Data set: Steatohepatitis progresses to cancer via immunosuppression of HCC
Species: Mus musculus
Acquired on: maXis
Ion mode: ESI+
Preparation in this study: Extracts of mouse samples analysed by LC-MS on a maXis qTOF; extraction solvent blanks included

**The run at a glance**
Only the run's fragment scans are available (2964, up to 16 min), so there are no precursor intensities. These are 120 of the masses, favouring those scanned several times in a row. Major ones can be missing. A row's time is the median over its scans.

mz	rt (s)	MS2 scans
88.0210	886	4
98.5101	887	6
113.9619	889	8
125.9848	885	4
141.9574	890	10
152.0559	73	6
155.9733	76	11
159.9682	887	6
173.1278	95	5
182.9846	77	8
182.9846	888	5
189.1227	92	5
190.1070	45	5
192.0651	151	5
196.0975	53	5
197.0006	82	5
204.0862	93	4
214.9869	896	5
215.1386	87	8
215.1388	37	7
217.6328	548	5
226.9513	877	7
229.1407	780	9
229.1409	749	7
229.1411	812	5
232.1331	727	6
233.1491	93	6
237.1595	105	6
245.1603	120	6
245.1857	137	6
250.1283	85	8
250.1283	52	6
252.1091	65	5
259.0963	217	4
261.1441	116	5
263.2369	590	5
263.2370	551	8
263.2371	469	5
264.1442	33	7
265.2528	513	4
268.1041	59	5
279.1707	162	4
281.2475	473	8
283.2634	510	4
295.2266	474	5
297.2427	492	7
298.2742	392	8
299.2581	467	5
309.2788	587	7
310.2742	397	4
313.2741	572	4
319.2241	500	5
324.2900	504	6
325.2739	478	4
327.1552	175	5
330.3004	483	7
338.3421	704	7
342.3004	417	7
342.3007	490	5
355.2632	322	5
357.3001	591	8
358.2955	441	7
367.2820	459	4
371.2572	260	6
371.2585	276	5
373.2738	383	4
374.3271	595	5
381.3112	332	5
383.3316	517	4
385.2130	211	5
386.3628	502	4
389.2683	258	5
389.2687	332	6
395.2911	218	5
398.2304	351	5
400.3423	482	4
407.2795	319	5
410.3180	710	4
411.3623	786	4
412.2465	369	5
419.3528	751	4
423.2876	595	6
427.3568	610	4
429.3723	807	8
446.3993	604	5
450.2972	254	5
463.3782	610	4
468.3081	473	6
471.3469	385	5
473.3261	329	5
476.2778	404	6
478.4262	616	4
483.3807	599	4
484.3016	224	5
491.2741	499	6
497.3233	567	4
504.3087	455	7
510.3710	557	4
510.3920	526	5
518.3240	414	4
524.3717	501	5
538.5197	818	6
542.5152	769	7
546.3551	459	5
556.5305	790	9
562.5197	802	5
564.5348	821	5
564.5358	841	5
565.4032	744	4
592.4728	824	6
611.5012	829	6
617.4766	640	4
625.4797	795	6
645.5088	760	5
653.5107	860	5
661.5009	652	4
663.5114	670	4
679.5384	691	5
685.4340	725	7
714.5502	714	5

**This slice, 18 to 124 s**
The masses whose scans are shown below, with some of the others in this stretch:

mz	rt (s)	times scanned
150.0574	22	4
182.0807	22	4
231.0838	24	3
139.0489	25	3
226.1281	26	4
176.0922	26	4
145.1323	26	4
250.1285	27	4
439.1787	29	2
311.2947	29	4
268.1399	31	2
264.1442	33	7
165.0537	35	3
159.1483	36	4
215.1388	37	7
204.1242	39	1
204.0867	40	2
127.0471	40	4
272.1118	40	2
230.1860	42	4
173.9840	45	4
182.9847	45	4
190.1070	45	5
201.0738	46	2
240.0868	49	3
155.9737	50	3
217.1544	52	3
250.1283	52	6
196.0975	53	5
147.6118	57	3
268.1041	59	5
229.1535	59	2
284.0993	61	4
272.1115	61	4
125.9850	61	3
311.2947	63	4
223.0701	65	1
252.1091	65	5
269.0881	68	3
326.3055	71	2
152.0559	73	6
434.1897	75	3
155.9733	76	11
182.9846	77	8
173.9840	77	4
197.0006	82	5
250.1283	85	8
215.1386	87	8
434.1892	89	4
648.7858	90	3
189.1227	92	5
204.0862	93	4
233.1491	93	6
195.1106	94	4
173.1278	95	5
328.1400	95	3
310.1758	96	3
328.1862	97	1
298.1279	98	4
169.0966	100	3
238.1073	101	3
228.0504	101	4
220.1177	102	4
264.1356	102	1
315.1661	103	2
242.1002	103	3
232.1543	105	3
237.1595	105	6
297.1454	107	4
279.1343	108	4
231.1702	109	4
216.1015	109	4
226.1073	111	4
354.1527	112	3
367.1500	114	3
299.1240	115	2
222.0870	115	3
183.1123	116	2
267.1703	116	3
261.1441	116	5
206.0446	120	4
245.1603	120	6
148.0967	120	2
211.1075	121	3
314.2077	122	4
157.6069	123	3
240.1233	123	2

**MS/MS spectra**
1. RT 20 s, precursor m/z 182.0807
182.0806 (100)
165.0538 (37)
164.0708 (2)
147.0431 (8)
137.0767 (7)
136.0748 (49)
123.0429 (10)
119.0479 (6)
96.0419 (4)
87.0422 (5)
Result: [M+H]+ of Tyrosine (C9H11NO3); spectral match. NC(Cc1ccc(O)cc1)C(=O)O No standard was run, so an isomer is possible.
Fragment ions:
  182.0806 C9H12NO3+ precursor
  165.0538 C9H9O3+
  147.0431 C9H7O2+
  136.0748 C8H10NO+
  123.0429 C7H7O2+
  119.0479 C8H7O+

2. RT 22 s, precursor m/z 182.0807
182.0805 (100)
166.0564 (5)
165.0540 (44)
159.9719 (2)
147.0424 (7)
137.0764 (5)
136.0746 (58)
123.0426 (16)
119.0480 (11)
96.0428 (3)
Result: [M+H]+ of Tyrosine (C9H11NO3); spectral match. NC(Cc1ccc(O)cc1)C(=O)O Regioisomers cannot be ruled out by MS2.
Fragment ions:
  182.0805 C9H12NO3+ precursor
  165.0540 C9H9O3+
  136.0746 C8H10NO+
  119.0480 C8H7O+

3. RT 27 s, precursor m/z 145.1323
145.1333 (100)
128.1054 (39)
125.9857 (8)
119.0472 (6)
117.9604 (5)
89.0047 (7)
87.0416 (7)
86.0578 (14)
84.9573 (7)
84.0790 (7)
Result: Mass differences fit NH3 to 128.1054, C3H9N to 86.0578.

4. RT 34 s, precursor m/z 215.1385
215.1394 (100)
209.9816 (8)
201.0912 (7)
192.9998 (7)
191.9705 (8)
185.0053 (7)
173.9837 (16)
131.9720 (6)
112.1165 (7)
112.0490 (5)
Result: Ion formula probably C10H19N2O3+. This scan alone may not settle the call.

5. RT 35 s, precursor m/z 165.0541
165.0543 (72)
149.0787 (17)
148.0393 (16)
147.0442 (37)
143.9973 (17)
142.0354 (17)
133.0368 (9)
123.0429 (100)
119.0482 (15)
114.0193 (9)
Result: Ion formula C9H9O3+; adduct and structure open.
Fragment ions:
  165.0543 C9H9O3+ precursor
  147.0442 C9H7O2+
  123.0429 C7H7O2+
  119.0482 C8H7O+

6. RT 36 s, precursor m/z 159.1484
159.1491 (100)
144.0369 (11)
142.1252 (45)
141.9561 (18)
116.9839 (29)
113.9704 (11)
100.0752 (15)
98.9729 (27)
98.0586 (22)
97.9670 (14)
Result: Ion formula probably C8H19N2O+. This scan alone may not settle the call.

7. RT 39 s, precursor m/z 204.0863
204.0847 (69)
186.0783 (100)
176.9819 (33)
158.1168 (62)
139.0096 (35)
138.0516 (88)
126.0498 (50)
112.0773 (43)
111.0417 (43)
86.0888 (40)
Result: Ion formula probably C8H14NO5+.

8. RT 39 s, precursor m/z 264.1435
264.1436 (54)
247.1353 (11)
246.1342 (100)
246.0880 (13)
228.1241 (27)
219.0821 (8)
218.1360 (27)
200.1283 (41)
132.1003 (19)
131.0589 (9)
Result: Ion formula C11H22NO6+; adduct and structure open. This scan alone may not settle the call.

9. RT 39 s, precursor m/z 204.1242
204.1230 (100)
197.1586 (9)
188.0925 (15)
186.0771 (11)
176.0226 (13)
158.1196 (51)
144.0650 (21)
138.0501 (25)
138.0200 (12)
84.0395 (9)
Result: Ion formula probably C9H18NO4+. This scan alone may not settle the call.

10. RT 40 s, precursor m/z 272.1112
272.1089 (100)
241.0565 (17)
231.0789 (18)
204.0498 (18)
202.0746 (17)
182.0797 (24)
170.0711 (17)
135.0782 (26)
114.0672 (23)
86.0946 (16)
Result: Ion formula probably C10H19NNaO6+. Another ion of the same compound would help confirm this.

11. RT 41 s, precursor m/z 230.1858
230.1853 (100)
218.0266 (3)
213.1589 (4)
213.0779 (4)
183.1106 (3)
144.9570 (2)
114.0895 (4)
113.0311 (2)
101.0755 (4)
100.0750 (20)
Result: Ion formula probably C11H24N3O2+.
Fragment ions:
  230.1853 C11H24N3O2+ precursor
  213.1589 C11H21N2O2+
  100.0750 C5H10NO+

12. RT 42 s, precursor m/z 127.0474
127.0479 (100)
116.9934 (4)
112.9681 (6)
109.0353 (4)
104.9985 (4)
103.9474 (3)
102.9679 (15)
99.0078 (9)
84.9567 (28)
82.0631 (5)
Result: Mass differences fit H2O to 109.0353.

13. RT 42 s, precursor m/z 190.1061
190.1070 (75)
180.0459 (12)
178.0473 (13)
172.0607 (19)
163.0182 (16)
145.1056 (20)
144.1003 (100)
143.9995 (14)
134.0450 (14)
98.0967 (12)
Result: Mass differences fit CH2O2 to 144.1003. By mass alone: 98.0967 C6H12N+.

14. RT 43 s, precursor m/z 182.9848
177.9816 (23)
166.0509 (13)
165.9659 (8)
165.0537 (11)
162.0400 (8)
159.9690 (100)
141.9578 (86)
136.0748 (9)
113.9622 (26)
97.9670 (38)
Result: Reads as inorganic or metal-containing ion.

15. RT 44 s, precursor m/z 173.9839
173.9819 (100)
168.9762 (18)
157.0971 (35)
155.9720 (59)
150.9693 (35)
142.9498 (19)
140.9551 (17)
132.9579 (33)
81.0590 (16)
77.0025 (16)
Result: Reads as inorganic or metal-containing ion. This scan alone may not settle the call.

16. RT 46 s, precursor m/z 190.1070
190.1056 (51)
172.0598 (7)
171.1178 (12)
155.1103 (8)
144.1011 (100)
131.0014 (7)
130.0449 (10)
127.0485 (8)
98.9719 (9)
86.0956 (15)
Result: Ion formula C8H16NO4+; adduct and structure open. Class: Carboxylic acids and derivatives.
Fragment ions:
  190.1056 C8H16NO4+ precursor
  144.1011 C7H14NO2+
  86.0956 C5H12N+

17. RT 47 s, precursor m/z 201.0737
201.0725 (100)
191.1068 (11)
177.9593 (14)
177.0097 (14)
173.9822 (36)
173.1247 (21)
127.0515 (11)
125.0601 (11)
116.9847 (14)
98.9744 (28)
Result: Ion formula probably C7H14NaO5+. Another ion of the same compound would help confirm this.

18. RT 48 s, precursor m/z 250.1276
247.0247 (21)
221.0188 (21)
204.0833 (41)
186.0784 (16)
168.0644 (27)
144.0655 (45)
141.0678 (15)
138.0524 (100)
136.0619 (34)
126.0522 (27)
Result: Ion formula C10H20NO6+; adduct and structure open. This scan alone may not settle the call.

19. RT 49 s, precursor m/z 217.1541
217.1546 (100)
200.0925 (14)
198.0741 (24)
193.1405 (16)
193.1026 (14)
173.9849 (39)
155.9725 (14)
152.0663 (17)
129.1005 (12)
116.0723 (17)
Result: Ion formula probably C10H21N2O3+. This scan alone may not settle the call.

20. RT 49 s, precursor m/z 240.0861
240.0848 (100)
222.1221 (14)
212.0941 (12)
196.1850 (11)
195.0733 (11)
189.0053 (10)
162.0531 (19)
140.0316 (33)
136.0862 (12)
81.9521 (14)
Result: Ion formula probably C11H14NO5+. This scan alone may not settle the call.

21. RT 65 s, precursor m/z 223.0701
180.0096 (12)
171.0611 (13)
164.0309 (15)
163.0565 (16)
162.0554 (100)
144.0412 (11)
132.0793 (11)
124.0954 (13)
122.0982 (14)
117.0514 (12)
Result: Ion formula probably C10H11N2O4+. This scan alone may not settle the call.

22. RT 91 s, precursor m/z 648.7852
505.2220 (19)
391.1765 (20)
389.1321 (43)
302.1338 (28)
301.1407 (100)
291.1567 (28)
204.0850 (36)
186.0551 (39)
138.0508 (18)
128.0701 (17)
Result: No annotation.

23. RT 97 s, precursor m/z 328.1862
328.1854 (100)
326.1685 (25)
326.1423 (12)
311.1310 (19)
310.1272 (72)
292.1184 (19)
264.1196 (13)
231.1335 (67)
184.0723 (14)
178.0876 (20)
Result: Ion formula probably C15H26N3O5+. Another ion of the same compound would help confirm this.

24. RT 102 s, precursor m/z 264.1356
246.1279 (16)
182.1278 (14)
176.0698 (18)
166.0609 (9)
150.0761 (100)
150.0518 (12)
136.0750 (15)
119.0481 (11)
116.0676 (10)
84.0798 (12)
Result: By mass alone: 84.0798 C5H10N+. Formula candidates: C11H23NO4P+, score 0.13.

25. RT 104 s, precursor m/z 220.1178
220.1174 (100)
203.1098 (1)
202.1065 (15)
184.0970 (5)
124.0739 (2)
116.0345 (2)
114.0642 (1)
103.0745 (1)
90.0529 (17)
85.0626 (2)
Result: C9H17NO5, seen as [M+H]+. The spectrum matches pantothenic acid, CC(C)(CO)C(O)C(=O)NCCC(=O)O (MSI level 2). Isomers are not excluded.
Fragment ions:
  220.1174 C9H18NO5+ precursor
  202.1065 C9H16NO4+
  184.0970 C9H14NO3+
  116.0345 C4H6NO3+ (*C(=O)NCCC(=O)O)
  103.0745 C5H11O2+ (*C(O)C(C)(C)CO)

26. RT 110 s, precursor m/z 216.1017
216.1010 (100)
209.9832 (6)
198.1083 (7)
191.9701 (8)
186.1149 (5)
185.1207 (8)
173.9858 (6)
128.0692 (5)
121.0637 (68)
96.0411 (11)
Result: Ion formula C13H14NO2+; adduct and structure open.
Fragment ions:
  216.1010 C13H14NO2+ precursor
  121.0637 C8H9O+

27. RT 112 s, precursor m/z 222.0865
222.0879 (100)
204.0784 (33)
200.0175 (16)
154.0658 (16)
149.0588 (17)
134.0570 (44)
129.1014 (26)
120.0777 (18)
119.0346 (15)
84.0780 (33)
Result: Ion formula probably C10H12N3O3+. The call may need more than this one scan.

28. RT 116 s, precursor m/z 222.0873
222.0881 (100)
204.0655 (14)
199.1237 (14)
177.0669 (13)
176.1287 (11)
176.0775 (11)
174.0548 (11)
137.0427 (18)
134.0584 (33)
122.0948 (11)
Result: Unassigned.

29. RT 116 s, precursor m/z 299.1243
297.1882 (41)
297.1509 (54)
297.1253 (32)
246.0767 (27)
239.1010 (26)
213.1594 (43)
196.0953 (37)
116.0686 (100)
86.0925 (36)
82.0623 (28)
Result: Ion formula probably C13H19N2O6+. This scan alone may not settle the call.

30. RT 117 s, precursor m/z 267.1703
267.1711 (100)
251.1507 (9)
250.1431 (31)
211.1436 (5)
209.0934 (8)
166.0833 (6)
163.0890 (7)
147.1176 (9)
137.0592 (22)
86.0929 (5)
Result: C14H23N2O3+; most likely C14H22N2O3 as [M+H]+. No structure assigned.

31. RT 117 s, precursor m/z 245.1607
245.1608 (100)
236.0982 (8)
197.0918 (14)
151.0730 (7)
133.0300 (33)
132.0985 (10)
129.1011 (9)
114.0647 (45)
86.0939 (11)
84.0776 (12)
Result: Ion formula probably C10H21N4O3+. This scan alone may not settle the call.

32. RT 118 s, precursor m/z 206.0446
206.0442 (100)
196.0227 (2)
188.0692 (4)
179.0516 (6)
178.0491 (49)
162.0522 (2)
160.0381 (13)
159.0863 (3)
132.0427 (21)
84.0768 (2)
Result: C10H8NO4+; most likely C10H7NO4 as [M+H]+. No structure assigned. This scan alone may not settle the call.
Structure candidates for C10H7NO4 [M+H]+, most likely first:
  0.31 xanthurenic acid, O=C(O)c1cc(O)c2cccc(O)c2n1
  0.69 none of these
Fragment ions:
  206.0442 C10H8NO4+ precursor
  178.0491 C9H8NO3+
  160.0381 C9H6NO2+

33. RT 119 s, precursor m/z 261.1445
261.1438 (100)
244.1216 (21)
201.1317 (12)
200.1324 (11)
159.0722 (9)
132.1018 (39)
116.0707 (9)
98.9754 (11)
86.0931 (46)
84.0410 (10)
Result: Ion formula C11H21N2O5+; adduct and structure open.

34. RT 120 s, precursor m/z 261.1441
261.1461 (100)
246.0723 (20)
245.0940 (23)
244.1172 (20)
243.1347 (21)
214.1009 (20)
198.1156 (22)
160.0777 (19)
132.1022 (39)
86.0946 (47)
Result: Mass differences fit NH3 to 244.1172, C5H7NO3 to 132.1022. By mass alone: 132.1022 C6H14NO2+.

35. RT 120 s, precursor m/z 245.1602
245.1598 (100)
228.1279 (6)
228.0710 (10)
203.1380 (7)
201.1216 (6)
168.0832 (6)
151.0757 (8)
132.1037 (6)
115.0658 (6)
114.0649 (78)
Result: Ion formula probably C10H21N4O3+. Class: Carboxylic acids and derivatives.
Fragment ions:
  245.1598 C10H21N4O3+ precursor
  203.1380 C9H19N2O3+
  114.0649 C4H8N3O+

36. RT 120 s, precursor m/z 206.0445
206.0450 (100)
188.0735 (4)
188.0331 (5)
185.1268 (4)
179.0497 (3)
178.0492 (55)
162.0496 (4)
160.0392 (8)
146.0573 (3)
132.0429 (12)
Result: C10H8NO4+; most likely C10H7NO4 as [M+H]+. No structure assigned.
Structure candidates for C10H7NO4 [M+H]+, most likely first:
  0.34 xanthurenic acid, O=C(O)c1cc(O)c2cccc(O)c2n1
  0.66 none of these
Fragment ions:
  206.0450 C10H8NO4+ precursor
  188.0331 C10H6NO3+
  178.0492 C9H8NO3+
  160.0392 C9H6NO2+

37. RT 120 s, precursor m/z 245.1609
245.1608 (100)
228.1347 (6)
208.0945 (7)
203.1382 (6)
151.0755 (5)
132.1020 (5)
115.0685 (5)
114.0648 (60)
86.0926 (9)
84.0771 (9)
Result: C10H21N4O3+; most likely C10H20N4O3 as [M+H]+. No structure assigned.

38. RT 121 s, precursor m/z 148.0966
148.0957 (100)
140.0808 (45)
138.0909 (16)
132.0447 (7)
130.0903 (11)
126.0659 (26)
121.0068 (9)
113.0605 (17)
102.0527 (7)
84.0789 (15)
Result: Ion formula probably C6H14NO3+.

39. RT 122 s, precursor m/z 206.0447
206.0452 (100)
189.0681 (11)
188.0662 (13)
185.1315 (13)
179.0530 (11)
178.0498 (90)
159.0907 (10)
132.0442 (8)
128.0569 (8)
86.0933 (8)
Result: C10H8NO4+; most likely C10H7NO4 as [M+H]+. No structure assigned.
Structure candidates for C10H7NO4 [M+H]+, most likely first:
  0.34 xanthurenic acid, O=C(O)c1cc(O)c2cccc(O)c2n1
  0.04 8,9-dihydro-7H-furo[3,4-g]indolizine-1,3,5-trione, O=C1OC(=O)c2c1cc(=O)n1c2CCC1
  0.62 none of these
Fragment ions:
  206.0452 C10H8NO4+ precursor
  178.0498 C9H8NO3+
  132.0442 C8H6NO+

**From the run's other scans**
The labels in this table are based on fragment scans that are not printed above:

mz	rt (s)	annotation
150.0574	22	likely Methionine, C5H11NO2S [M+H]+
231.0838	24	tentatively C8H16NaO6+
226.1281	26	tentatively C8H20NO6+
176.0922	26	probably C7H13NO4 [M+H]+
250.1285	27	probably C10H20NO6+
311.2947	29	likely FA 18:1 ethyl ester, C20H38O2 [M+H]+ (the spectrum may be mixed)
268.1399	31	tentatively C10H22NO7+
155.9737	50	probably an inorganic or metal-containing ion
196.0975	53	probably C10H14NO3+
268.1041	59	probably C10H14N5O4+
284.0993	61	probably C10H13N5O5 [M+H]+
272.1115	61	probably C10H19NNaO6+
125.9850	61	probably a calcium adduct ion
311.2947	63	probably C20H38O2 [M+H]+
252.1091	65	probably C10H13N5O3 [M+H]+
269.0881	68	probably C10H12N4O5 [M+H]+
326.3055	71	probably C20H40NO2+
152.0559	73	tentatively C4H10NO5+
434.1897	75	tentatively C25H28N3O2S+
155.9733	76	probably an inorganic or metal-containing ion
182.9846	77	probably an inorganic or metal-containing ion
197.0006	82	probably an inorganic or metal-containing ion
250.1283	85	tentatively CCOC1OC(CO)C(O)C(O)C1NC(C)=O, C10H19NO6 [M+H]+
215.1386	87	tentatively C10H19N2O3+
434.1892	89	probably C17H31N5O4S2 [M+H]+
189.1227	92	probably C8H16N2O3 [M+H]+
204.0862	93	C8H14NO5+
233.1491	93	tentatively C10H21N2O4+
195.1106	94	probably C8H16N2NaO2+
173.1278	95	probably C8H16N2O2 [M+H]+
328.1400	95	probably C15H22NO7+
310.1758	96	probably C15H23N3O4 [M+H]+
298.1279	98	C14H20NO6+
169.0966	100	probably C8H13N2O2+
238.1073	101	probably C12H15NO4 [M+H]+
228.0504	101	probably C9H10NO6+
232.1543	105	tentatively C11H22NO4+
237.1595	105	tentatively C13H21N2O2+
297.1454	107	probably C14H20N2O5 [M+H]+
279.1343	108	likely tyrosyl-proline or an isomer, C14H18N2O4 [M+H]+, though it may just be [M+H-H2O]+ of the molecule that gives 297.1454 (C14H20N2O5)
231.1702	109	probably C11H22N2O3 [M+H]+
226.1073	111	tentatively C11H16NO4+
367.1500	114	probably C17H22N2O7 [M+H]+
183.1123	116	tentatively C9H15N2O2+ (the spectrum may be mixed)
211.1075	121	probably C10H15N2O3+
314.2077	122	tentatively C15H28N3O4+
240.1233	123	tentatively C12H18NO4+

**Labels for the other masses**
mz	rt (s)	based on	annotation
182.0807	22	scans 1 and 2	putatively Tyrosine, C9H11NO3 [M+H]+
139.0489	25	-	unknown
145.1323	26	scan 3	unknown
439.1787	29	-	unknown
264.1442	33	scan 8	probably C11H22NO6+
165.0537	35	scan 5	C9H9O3+
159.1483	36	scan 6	tentatively C8H19N2O+
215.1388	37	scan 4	tentatively C10H19N2O3+
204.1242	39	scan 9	tentatively C9H18NO4+
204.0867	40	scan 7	tentatively C8H14NO5+
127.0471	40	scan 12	unknown
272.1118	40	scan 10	tentatively C10H19NNaO6+
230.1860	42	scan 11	tentatively C11H24N3O2+
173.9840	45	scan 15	probably an inorganic or metal-containing ion
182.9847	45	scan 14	probably an inorganic or metal-containing ion
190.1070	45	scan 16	C8H16NO4+
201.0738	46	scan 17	tentatively C7H14NaO5+
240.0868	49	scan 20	tentatively C11H14NO5+
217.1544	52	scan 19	tentatively C10H21N2O3+
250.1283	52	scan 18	probably C10H20NO6+
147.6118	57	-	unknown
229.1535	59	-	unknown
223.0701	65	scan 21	tentatively C10H11N2O4+
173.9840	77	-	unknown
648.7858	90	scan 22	unknown
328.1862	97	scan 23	tentatively C15H26N3O5+
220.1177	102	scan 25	putatively pantothenic acid, C9H17NO5 [M+H]+
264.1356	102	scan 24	unknown
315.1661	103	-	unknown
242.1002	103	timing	probably [M+Na]+ of the molecule that gives 220.1177 (putatively pantothenic acid)
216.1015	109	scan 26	C13H14NO2+
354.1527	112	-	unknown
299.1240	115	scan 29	tentatively C13H19N2O6+
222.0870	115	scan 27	tentatively C10H12N3O3+
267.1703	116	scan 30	probably C14H22N2O3 [M+H]+
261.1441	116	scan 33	probably C11H21N2O5+
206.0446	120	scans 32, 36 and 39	probably C10H7NO4 [M+H]+
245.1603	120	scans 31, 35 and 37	probably C10H20N4O3 [M+H]+
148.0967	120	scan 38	tentatively C6H14NO3+
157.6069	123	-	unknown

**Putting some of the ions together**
- At 102 s, 2 masses probably come from one molecule, putatively pantothenic acid (C9H17NO5): 220.1177 [M+H]+ and 242.1002 [M+Na]+.